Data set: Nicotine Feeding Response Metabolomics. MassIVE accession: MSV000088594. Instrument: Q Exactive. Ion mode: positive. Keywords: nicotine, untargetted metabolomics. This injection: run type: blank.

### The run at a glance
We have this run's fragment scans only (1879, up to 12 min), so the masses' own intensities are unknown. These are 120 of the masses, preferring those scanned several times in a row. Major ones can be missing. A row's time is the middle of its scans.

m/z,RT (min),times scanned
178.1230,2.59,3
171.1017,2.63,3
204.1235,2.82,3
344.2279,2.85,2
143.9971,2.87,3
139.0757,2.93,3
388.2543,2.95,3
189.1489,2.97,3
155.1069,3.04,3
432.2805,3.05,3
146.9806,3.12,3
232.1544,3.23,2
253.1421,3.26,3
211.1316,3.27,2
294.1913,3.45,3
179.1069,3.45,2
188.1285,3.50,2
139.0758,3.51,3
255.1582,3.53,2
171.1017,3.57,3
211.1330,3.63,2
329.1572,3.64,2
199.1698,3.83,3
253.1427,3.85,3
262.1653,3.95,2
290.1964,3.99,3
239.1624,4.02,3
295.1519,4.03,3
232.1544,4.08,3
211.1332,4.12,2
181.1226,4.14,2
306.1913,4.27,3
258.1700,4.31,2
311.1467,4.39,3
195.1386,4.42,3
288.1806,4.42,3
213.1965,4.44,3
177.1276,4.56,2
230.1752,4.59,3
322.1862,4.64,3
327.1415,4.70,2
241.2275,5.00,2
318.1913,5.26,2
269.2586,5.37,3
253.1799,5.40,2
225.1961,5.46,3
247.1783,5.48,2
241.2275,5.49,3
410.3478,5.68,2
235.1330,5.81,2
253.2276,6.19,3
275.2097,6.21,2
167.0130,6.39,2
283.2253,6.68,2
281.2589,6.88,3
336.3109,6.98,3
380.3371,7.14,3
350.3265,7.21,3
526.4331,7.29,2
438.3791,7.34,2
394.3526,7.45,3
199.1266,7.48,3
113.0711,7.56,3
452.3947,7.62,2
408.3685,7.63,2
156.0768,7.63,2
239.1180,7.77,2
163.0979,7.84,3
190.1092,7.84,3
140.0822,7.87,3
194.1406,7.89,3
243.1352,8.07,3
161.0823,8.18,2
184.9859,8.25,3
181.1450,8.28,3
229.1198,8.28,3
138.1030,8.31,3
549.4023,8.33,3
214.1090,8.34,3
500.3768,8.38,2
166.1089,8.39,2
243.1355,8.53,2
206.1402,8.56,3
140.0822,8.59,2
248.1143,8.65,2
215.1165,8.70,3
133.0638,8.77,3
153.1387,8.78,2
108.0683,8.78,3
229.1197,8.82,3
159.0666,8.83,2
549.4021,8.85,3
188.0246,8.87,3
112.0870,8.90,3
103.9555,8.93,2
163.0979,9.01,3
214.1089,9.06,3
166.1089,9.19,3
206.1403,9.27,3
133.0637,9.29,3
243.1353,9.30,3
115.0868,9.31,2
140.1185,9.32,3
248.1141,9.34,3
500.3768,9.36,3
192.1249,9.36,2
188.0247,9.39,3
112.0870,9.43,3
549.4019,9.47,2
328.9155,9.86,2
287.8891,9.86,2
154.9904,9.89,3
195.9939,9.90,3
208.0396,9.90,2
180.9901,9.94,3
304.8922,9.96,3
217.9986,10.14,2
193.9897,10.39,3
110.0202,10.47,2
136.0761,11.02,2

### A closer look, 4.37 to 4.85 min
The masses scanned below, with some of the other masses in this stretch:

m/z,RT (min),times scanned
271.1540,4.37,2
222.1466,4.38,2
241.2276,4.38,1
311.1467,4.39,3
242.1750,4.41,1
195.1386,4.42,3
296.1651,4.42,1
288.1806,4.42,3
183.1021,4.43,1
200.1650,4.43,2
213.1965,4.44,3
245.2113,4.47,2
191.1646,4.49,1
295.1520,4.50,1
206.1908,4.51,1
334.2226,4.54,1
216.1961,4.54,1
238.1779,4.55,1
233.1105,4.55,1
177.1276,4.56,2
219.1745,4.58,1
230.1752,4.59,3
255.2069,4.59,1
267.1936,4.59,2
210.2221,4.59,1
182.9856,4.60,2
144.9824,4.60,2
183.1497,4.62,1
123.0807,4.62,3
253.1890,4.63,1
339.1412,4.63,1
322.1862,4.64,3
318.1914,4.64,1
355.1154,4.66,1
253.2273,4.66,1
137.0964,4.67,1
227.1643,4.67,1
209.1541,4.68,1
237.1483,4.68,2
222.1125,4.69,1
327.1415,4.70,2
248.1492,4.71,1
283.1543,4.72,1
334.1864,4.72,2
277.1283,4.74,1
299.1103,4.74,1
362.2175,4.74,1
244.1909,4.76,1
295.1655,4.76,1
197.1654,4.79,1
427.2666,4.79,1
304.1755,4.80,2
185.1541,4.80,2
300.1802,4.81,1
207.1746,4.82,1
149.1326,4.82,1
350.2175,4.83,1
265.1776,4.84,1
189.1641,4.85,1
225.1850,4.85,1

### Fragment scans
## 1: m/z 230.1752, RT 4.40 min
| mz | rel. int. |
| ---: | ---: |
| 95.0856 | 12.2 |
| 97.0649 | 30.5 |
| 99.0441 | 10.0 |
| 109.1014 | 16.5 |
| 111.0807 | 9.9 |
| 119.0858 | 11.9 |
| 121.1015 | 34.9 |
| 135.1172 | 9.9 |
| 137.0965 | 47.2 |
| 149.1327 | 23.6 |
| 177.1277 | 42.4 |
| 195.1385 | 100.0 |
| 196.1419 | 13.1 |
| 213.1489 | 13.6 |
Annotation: Ion C12H24NO3+, likely [M+NH4]+ of C12H20O3; structure open. Estimated probability 0.93.
Peak formulas, by exact mass: 95.0856 = C7H11+ (C5H13NO3 lost) | 97.0649 = C6H9O+ (C6H15NO2 lost) | 99.0441 = C5H7O2+ (C7H17NO lost) | 109.1014 = C8H13+ (C4H11NO3 lost) | 111.0807 = C7H11O+ (C5H13NO2 lost) | 119.0858 = C9H11+ | 121.1015 = C9H13+ | 135.1172 = C10H15+ | 137.0965 = C9H13O+ | 149.1327 = C11H17+ | 177.1277 = C12H17O+ (2 H2O + NH3 lost) | 195.1385 = C12H19O2+ (H2O + NH3 lost) | 213.1489 = C12H21O3+ (NH3 lost)

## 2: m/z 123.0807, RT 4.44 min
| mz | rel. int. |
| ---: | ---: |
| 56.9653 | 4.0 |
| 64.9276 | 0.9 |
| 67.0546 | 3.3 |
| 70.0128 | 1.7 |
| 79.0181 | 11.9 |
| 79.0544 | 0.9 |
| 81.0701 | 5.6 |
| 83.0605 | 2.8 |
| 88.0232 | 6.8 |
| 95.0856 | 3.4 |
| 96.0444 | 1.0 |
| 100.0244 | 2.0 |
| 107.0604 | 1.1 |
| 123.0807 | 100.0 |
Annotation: Ion C8H11O+, likely [M+H]+ of C8H10O; structure open. Estimated probability 0.97.
Peak formulas, by exact mass: 67.0546 = C5H7+ (C3H4O lost) | 79.0181 = C5H3O+ (C3H8 lost) | 79.0544 = C6H7+ (C2H4O lost) | 81.0701 = C6H9+ (C2H2O lost) | 95.0856 = C7H11+ (CO lost)

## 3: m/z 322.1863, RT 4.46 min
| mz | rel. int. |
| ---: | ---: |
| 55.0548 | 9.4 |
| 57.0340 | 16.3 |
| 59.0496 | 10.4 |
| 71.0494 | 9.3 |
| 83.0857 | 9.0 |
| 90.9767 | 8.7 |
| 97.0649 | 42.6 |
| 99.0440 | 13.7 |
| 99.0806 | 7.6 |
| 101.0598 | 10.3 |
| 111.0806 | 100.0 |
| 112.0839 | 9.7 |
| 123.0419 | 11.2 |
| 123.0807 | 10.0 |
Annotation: Ion C14H28NO7+, likely [M+NH4]+ of C14H24O7; structure open. Estimated probability 0.89.
Peak formulas, by exact mass: 55.0548 = C4H7+ | 57.0340 = C3H5O+ | 59.0496 = C3H7O+ | 71.0494 = C4H7O+ | 83.0857 = C6H11+ | 97.0649 = C6H9O+ | 99.0440 = C5H7O2+ | 99.0806 = C6H11O+ | 101.0598 = C5H9O2+ | 111.0806 = C7H11O+

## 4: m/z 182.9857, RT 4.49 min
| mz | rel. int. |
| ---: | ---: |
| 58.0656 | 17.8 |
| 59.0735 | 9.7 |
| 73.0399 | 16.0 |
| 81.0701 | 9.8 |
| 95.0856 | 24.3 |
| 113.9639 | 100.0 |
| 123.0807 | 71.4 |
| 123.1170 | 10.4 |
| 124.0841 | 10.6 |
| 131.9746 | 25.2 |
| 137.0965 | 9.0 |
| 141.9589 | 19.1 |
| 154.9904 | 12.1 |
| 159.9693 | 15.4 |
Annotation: Reads as iron adduct ion (FeC5H7N2O2+). Estimated probability 0.75.

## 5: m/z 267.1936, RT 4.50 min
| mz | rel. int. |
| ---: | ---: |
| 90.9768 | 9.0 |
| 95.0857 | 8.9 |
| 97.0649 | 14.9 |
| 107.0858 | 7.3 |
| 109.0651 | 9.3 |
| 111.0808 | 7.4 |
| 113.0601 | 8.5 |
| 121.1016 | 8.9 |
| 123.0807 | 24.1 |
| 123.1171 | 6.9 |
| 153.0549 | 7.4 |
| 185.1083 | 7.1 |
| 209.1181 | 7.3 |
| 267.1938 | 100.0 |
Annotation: Composition C14H28NaO3+; not identified further. Another ion of the same compound would help confirm this. Estimated probability 0.95.
Peak formulas, by exact mass: 95.0857 = C7H11+ | 97.0649 = C6H9O+ | 107.0858 = C8H11+ | 109.0651 = C7H9O+ | 111.0808 = C7H11O+ | 113.0601 = C6H9O2+ | 121.1016 = C9H13+ | 123.1171 = C9H15+ | 267.1938 = C14H28NaO3+ precursor

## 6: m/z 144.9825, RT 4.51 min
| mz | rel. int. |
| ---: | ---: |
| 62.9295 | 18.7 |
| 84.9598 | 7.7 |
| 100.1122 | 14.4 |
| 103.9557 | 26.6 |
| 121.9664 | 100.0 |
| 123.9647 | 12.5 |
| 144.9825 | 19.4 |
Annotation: Reads as inorganic or metal-containing ion. Estimated probability 0.80.

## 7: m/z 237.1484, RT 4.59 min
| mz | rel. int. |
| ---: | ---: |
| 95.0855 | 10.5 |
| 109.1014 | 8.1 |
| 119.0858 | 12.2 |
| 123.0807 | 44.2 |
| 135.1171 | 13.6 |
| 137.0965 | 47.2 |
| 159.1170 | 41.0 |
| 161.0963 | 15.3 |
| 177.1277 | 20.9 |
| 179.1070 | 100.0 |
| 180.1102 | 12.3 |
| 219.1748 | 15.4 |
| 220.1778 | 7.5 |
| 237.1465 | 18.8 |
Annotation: Ion C14H21O3+, likely [M+H]+ of C14H20O3; structure open. Estimated probability 0.77.
Peak formulas, by exact mass: 95.0855 = C7H11+ (C7H10O3 lost) | 109.1014 = C8H13+ (C6H8O3 lost) | 119.0858 = C9H11+ (C5H10O3 lost) | 135.1171 = C10H15+ (C4H6O3 lost) | 137.0965 = C9H13O+ (C5H8O2 lost) | 159.1170 = C12H15+ (C2H6O3 lost) | 161.0963 = C11H13O+ (C3H8O2 lost) | 177.1277 = C12H17O+ (C2H4O2 lost) | 179.1070 = C11H15O2+ (C3H6O lost) | 237.1465 = C14H21O3+ precursor
Possible structures for C14H20O3 [M+H]+ (probability): 47% CC(=O)C=C(C)C12OOC(C=C1C)CC2(C)C | 12% CC(=O)C=C(C)C12OC1(C)C1OC1CC2(C)C | 10% 4-[5-(4-oxopentan-2-yl)furan-2-yl]pentan-2-one, CC(=O)CC(C)c1ccc(C(C)CC(C)=O)o1 | 31% not listed

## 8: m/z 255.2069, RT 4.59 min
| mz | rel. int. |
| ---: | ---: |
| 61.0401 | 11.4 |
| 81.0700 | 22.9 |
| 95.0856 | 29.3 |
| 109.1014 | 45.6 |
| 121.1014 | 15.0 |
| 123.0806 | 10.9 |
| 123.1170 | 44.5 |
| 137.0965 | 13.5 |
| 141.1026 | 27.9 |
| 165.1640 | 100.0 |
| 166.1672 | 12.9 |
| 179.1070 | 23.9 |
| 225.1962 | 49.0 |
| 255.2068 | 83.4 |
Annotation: Ion formula probably C14H27N2O2+. Estimated probability 0.81.
Peak formulas, by exact mass: 81.0700 = C6H9+ (C8H18N2O2 lost) | 95.0856 = C7H11+ (C7H16N2O2 lost) | 109.1014 = C8H13+ (C6H14N2O2 lost) | 121.1014 = C9H13+ (C5H14N2O2 lost) | 123.1170 = C9H15+ (C5H12N2O2 lost) | 137.0965 = C9H13O+ (C5H14N2O lost) | 141.1026 = C7H13N2O+ (C7H14O lost) | 165.1640 = C12H21+ (C2H6N2O2 lost) | 225.1962 = C13H25N2O+ (CH2O lost) | 255.2068 = C14H27N2O2+ precursor

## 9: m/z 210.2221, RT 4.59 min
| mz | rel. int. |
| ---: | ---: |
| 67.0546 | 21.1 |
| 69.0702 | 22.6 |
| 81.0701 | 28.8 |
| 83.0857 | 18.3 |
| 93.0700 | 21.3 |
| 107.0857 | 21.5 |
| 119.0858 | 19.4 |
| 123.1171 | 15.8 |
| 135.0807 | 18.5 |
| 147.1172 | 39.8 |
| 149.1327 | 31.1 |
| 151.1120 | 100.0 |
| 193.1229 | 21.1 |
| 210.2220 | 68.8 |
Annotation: Ion formula probably C14H28N+. Another ion of the same compound would help confirm this. Much of the strong signal is not assigned to this ion.

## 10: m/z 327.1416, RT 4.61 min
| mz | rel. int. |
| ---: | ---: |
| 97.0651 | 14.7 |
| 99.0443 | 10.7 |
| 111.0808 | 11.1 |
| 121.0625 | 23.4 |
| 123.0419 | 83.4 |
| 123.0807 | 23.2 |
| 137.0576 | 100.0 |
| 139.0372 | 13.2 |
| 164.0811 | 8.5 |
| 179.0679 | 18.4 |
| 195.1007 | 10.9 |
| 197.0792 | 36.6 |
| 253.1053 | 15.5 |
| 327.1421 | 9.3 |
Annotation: Appears at about the same time as scan 3, and together they fit one molecule, C14H24O7, as [M+NH4]+ there and [M+Na]+ here. That would make the ion C14H24NaO7+.
Peak formulas, by exact mass: 97.0651 = C6H9O+ | 99.0443 = C5H7O2+ | 111.0808 = C7H11O+ | 121.0625 = C6H10NaO+ | 123.0419 = C5H8NaO2+ | 137.0576 = C6H10NaO2+ (C8H14O5 lost) | 139.0372 = C5H8NaO3+ (C9H16O4 lost) | 179.0679 = C8H12NaO3+ (C6H12O4 lost) | 197.0792 = C8H14NaO4+ (C6H10O3 lost) | 253.1053 = C11H18NaO5+ (C3H6O2 lost) | 327.1421 = C14H24NaO7+ precursor

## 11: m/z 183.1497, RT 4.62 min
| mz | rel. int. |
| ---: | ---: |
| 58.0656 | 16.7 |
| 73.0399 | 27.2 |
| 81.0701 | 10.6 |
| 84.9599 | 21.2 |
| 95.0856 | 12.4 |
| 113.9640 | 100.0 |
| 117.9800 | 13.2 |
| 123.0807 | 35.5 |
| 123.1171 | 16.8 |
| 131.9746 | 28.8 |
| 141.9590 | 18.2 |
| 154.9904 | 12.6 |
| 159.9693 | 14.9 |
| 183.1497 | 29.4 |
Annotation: Ion formula probably C10H19N2O+. This spectrum alone may not be enough to confirm it. Much of the strong signal is not assigned to this ion.

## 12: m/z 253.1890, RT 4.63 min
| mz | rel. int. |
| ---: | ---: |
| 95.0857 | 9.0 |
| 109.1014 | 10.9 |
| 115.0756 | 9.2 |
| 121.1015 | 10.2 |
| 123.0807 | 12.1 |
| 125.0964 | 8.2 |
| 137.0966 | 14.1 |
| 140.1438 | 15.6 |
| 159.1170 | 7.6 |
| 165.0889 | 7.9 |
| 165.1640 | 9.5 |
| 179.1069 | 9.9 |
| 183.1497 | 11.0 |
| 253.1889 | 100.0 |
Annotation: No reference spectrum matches. No confident formula. Small ions: 140.1438 C9H18N+, 115.0756 C6H11O2+.

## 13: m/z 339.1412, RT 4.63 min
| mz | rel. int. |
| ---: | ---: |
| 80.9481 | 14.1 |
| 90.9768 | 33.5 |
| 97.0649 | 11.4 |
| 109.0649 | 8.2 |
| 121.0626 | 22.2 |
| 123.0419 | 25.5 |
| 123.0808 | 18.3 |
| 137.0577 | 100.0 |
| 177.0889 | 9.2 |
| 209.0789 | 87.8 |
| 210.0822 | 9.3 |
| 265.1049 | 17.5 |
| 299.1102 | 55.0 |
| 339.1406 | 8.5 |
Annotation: Ion C15H24NaO7+, likely [M+Na]+ of C15H24O7; structure open. Estimated probability 0.78.
Peak formulas, by exact mass: 97.0649 = C6H9O+ | 109.0649 = C7H9O+ | 121.0626 = C6H10NaO+ | 123.0419 = C5H8NaO2+ | 137.0577 = C6H10NaO2+ | 177.0889 = C9H14NaO2+ (C6H10O5 lost) | 209.0789 = C9H14NaO4+ (C6H10O3 lost) | 265.1049 = C12H18NaO5+ (C3H6O2 lost) | 299.1102 = C12H20NaO7+ (C3H4 lost) | 339.1406 = C15H24NaO7+ precursor

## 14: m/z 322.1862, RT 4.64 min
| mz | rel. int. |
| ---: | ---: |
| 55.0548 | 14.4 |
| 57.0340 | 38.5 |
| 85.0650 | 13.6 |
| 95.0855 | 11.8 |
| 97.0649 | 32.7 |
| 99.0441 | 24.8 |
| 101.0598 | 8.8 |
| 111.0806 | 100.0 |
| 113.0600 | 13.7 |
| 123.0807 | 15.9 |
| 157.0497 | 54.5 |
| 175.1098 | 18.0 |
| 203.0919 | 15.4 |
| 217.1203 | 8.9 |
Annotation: Ion C14H28NO7+, likely [M+NH4]+ of C14H24O7; structure open. Estimated probability 0.87.
Peak formulas, by exact mass: 55.0548 = C4H7+ | 57.0340 = C3H5O+ | 85.0650 = C5H9O+ | 95.0855 = C7H11+ | 97.0649 = C6H9O+ | 99.0441 = C5H7O2+ | 101.0598 = C5H9O2+ | 111.0806 = C7H11O+ | 113.0600 = C6H9O2+ | 157.0497 = C7H9O4+ | 203.0919 = C9H15O5+ (C5H13NO2 lost)

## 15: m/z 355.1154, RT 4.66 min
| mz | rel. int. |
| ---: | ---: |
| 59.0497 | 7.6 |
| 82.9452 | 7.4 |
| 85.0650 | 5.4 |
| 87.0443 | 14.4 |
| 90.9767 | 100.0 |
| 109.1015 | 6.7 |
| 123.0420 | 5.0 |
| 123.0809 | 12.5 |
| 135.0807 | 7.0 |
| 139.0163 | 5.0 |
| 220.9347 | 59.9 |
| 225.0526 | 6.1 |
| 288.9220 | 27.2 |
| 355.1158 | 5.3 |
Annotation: Comes out with scan 13, and together they fit one molecule, C15H24O7, as [M+Na]+ there and [M+K]+ here. So this ion is probably C15H24KO7+.

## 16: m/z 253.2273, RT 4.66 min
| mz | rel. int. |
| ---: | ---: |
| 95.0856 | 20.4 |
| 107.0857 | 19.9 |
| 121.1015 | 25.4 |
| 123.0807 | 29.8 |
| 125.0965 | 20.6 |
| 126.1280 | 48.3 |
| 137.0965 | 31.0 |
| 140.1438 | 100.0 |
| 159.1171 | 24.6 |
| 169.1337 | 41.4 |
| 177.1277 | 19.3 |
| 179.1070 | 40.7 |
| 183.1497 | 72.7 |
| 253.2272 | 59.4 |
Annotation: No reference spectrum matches. Candidate ion formulas, none certain: C15H29N2O+ 0.31. Small ions: 169.1337 C9H17N2O+, 140.1438 C9H18N+, 137.0965 C9H13O+, 126.1280 C8H16N+, 125.0965 C8H13O+, 121.1015 C9H13+, 107.0857 C8H11+, 95.0856 C7H11+.

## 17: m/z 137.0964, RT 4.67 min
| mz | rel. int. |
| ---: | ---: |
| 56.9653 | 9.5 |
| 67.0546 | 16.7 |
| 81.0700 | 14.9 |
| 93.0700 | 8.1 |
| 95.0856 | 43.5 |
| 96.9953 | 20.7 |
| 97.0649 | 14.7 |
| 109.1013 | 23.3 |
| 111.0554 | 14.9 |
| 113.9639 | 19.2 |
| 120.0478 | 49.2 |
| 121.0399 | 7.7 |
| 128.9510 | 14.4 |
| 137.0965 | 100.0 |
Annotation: Composition C9H13O+; not identified further.

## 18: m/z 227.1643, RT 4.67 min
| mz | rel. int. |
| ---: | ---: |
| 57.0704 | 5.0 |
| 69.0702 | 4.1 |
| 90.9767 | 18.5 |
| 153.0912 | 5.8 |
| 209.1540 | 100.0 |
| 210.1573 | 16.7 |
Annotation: Composition C13H23O3+; not identified further. Estimated probability 1.00.
Peak formulas, by exact mass: 57.0704 = C4H9+ (C9H14O3 lost) | 69.0702 = C5H9+ (C8H14O3 lost) | 153.0912 = C9H13O2+ (C4H10O lost) | 209.1540 = C13H21O2+ (H2O lost)

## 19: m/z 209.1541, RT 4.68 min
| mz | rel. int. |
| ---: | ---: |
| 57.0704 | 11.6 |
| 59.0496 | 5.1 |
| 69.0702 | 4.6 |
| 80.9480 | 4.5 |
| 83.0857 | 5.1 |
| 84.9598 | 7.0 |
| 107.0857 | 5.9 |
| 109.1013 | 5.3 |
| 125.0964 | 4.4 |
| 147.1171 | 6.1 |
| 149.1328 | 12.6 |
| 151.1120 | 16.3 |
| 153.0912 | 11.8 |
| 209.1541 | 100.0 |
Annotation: Ion C13H21O2+, likely [M+H]+ of C13H20O2; structure open. Estimated probability 0.88.
Peak formulas, by exact mass: 57.0704 = C4H9+ (C9H12O2 lost) | 59.0496 = C3H7O+ (C10H14O lost) | 69.0702 = C5H9+ (C8H12O2 lost) | 83.0857 = C6H11+ (C7H10O2 lost) | 107.0857 = C8H11+ (C5H10O2 lost) | 109.1013 = C8H13+ (C5H8O2 lost) | 125.0964 = C8H13O+ (C5H8O lost) | 147.1171 = C11H15+ (C2H6O2 lost) | 149.1328 = C11H17+ (C2H4O2 lost) | 151.1120 = C10H15O+ (C3H6O lost) | 153.0912 = C9H13O2+ (C4H8 lost) | 209.1541 = C13H21O2+ precursor
Possible structures for C13H20O2 [M+H]+ (probability): 21% CC(=O)C=CC12OC1(C)CCCC2(C)C | 79% not listed

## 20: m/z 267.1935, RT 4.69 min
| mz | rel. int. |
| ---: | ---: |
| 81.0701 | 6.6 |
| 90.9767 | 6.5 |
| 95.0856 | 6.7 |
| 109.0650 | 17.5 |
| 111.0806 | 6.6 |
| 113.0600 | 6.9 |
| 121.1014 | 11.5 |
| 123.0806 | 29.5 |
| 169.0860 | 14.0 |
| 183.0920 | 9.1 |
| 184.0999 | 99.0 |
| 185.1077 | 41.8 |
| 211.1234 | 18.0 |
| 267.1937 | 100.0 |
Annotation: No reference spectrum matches. No confident formula.

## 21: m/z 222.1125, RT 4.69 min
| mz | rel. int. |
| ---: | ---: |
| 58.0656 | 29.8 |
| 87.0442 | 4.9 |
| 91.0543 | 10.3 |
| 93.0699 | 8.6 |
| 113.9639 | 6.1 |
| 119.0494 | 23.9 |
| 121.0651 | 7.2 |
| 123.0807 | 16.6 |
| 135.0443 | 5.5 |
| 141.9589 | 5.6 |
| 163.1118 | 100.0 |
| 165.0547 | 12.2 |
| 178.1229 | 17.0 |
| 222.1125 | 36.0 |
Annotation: Composition C12H16NO3+; not identified further. This scan alone may not settle the call. Estimated probability 0.93.
Peak formulas, by exact mass: 58.0656 = C3H8N+ (C9H8O3 lost) | 87.0442 = C4H7O2+ (C8H9NO lost) | 91.0543 = C7H7+ (C5H9NO3 lost) | 93.0699 = C7H9+ (C5H7NO3 lost) | 119.0494 = C8H7O+ (C4H9NO2 lost) | 121.0651 = C8H9O+ (C4H7NO2 lost) | 135.0443 = C8H7O2+ (C4H9NO lost) | 163.1118 = C11H15O+ (CHNO2 lost) | 165.0547 = C9H9O3+ (C3H7N lost) | 178.1229 = C11H16NO+ (CO2 lost) | 222.1125 = C12H16NO3+ precursor

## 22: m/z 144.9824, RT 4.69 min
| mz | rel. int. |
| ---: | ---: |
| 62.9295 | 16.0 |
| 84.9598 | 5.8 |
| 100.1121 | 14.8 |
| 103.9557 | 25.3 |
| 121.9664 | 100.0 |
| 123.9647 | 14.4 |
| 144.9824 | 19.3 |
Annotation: Reads as inorganic or metal-containing ion. Estimated probability 0.80.

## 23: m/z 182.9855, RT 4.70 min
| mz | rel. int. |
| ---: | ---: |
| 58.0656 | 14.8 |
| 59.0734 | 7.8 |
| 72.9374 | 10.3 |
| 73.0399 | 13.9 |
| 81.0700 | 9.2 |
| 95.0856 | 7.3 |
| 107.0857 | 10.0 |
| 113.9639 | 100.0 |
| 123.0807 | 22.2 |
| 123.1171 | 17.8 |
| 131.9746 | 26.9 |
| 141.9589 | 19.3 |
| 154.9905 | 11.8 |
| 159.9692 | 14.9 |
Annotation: Reads as iron adduct ion (FeC5H7N2O2+). Estimated probability 0.75.

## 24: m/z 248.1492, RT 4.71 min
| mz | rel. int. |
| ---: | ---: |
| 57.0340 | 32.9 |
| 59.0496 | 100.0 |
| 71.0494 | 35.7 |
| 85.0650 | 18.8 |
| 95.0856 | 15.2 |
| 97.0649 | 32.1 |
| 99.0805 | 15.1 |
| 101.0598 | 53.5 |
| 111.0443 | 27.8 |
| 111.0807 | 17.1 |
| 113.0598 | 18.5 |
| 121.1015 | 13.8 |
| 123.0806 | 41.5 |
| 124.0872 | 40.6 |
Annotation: Ion C11H22NO5+, likely [M+NH4]+ of C11H18O5; structure open. Estimated probability 0.87.
Peak formulas, by exact mass: 57.0340 = C3H5O+ (C8H17NO4 lost) | 59.0496 = C3H7O+ (C8H15NO4 lost) | 71.0494 = C4H7O+ (C7H15NO4 lost) | 85.0650 = C5H9O+ (C6H13NO4 lost) | 95.0856 = C7H11+ (C4H11NO5 lost) | 97.0649 = C6H9O+ (C5H13NO4 lost) | 99.0805 = C6H11O+ (C5H11NO4 lost) | 101.0598 = C5H9O2+ (C6H13NO3 lost) | 111.0443 = C6H7O2+ | 111.0807 = C7H11O+ (C4H11NO4 lost) | 113.0598 = C6H9O2+ (C5H13NO3 lost) | 121.1015 = C9H13+

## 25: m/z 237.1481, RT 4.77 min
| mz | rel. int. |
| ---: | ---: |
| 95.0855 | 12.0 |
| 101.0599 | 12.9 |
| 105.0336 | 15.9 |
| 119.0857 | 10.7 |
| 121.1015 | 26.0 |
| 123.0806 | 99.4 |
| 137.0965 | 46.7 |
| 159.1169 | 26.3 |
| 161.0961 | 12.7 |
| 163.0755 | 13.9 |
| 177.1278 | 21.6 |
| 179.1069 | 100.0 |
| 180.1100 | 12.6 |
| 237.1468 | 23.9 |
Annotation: Ion C14H21O3+, likely [M+H]+ of C14H20O3; structure open. Estimated probability 0.76.
Peak formulas, by exact mass: 95.0855 = C7H11+ (C7H10O3 lost) | 101.0599 = C5H9O2+ (C9H12O lost) | 105.0336 = C7H5O+ (C7H16O2 lost) | 119.0857 = C9H11+ (C5H10O3 lost) | 121.1015 = C9H13+ (C5H8O3 lost) | 137.0965 = C9H13O+ (C5H8O2 lost) | 159.1169 = C12H15+ (C2H6O3 lost) | 161.0961 = C11H13O+ (C3H8O2 lost) | 163.0755 = C10H11O2+ (C4H10O lost) | 177.1278 = C12H17O+ (C2H4O2 lost) | 179.1069 = C11H15O2+ (C3H6O lost) | 237.1468 = C14H21O3+ precursor
Possible structures for C14H20O3 [M+H]+ (probability): 22% CC(=O)C=C(C)C12OOC(C=C1C)CC2(C)C | 5% CC(=O)C=C(C)C12OC1(C)C1OC1CC2(C)C | 3% CC(=O)C=CC12OC1(C)C1(CCC2(C)C)CO1 | 70% not listed

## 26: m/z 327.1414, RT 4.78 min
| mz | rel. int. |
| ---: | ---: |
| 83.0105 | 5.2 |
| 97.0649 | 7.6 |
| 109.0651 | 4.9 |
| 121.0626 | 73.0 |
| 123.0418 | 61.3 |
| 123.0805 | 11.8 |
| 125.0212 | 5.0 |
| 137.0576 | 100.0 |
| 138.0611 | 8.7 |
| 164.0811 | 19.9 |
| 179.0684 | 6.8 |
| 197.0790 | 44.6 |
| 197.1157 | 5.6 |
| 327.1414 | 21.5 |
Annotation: This mass peaks at the same time as that of scan 3, and the two masses fit one molecule, C14H24O7, as [M+NH4]+ there and [M+Na]+ here. That would make the ion C14H24NaO7+.
Peak formulas, by exact mass: 83.0105 = C2H4NaO2+ | 97.0649 = C6H9O+ | 109.0651 = C7H9O+ | 121.0626 = C6H10NaO+ | 123.0418 = C5H8NaO2+ | 125.0212 = C4H6NaO3+ | 137.0576 = C6H10NaO2+ (C8H14O5 lost) | 179.0684 = C8H12NaO3+ (C6H12O4 lost) | 197.0790 = C8H14NaO4+ (C6H10O3 lost) | 197.1157 = C9H18NaO3+ (C5H6O4 lost) | 327.1414 = C14H24NaO7+ precursor

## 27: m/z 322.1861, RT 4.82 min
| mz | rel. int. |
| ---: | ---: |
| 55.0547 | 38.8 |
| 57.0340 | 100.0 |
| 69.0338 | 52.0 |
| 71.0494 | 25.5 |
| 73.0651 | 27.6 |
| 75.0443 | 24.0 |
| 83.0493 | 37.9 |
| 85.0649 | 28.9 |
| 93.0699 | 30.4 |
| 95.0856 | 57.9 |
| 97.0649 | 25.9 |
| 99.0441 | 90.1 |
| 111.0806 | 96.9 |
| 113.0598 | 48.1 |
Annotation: Ion C14H28NO7+, likely [M+NH4]+ of C14H24O7; structure open. Estimated probability 0.97.
Peak formulas, by exact mass: 55.0547 = C4H7+ | 57.0340 = C3H5O+ | 69.0338 = C4H5O+ | 71.0494 = C4H7O+ | 73.0651 = C4H9O+ | 75.0443 = C3H7O2+ | 83.0493 = C5H7O+ | 85.0649 = C5H9O+ | 93.0699 = C7H9+ | 95.0856 = C7H11+ | 97.0649 = C6H9O+ | 99.0441 = C5H7O2+ | 111.0806 = C7H11O+ | 113.0598 = C6H9O2+
Possible structures for C14H24O7 [M+NH4]+ (probability): 7% OCC(COCC1CO1)(COCC1CO1)COCC1CO1 | 3% 1,2,4-tris(oxiran-2-ylmethoxy)pentan-3-ol, CC(OCC1CO1)C(O)C(COCC1CO1)OCC1CO1 | 90% not listed

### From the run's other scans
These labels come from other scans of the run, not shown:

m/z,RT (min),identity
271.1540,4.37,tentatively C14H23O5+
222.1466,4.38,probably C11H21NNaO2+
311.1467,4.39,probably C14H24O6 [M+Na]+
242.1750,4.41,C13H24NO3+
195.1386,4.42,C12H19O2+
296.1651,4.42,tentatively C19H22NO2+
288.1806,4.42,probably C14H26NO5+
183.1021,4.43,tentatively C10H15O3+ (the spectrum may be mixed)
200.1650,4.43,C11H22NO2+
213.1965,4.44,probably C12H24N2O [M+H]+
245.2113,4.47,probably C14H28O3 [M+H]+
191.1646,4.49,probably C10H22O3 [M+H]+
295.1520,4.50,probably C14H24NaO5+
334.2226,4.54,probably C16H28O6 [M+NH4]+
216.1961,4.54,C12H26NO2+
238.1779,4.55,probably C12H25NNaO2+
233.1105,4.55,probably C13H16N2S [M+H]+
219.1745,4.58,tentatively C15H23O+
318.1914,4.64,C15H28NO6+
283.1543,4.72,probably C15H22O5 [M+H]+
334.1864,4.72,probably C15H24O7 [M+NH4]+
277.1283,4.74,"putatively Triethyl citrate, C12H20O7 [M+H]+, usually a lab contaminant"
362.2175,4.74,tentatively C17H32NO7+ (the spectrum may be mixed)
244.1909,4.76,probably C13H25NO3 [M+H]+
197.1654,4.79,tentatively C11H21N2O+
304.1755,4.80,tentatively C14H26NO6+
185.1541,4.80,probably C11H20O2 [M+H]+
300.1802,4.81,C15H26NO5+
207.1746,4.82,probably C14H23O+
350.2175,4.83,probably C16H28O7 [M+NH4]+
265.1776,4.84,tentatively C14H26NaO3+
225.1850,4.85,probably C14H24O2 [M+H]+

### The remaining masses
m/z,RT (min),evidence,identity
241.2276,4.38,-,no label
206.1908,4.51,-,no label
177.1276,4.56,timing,probably [M+H-2H2O]+ of the molecule that gives 230.1752 (C12H20O3)
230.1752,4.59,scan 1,probably C12H20O3 [M+NH4]+
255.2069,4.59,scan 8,tentatively C14H27N2O2+
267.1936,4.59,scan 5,probably C14H28NaO3+
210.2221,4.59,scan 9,tentatively C14H28N+ (the spectrum may be mixed)
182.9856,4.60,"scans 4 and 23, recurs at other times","probably an iron adduct ion (perhaps background, or a peak's tail)"
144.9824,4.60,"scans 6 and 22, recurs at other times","probably an inorganic or metal-containing ion (perhaps background, or a peak's tail)"
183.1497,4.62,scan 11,tentatively C10H19N2O+ (the spectrum may be mixed)
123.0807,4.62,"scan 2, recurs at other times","probably C8H10O [M+H]+ (perhaps background, or a peak's tail)"
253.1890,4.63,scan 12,no label
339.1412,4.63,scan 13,probably C15H24O7 [M+Na]+
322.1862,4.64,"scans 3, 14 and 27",probably C14H24O7 [M+NH4]+
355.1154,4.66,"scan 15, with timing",probably [M+K]+ of the molecule that gives 339.1412 (C15H24O7)
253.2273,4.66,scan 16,no label
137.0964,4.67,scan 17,probably C9H13O+
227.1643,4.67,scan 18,C13H23O3+
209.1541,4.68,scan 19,probably C13H20O2 [M+H]+
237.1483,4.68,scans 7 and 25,probably C14H20O3 [M+H]+
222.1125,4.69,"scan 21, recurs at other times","probably C12H16NO3+ (perhaps background, or a peak's tail)"
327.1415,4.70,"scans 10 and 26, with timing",probably [M+Na]+ of the molecule that gives 322.1862 (C14H24O7)
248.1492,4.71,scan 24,probably C11H18O5 [M+NH4]+
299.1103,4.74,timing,"probably [M+Na]+ of the molecule that gives 277.1283 (putatively Triethyl citrate), usually a lab contaminant"
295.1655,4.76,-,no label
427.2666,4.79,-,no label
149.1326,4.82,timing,probably [M+H-2H2O]+ of the molecule that gives 185.1541 (C11H20O2)
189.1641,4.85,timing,probably [M+H-2H2O]+ of the molecule that gives 225.1850 (C14H24O2)

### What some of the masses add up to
- At 4.59 min, 2 masses probably come from one molecule, C12H20O3: 230.1752 [M+NH4]+ and 177.1276 [M+H-2H2O]+.
- At 4.63 min, 2 masses probably come from one molecule, C15H24O7: 339.1412 [M+Na]+ and 355.1154 [M+K]+.
- At 4.64 min, 2 masses probably come from one molecule, C14H24O7: 322.1862 [M+NH4]+ and 327.1415 [M+Na]+.
- At 4.74 min, 2 masses probably come from one molecule, putatively Triethyl citrate (C12H20O7), usually a lab contaminant: 277.1283 [M+H]+ and 299.1103 [M+Na]+.
- At 4.80 min, 2 masses probably come from one molecule, C11H20O2: 185.1541 [M+H]+ and 149.1326 [M+H-2H2O]+.
- At 4.85 min, 2 masses probably come from one molecule, C14H24O2: 225.1850 [M+H]+ and 189.1641 [M+H-2H2O]+.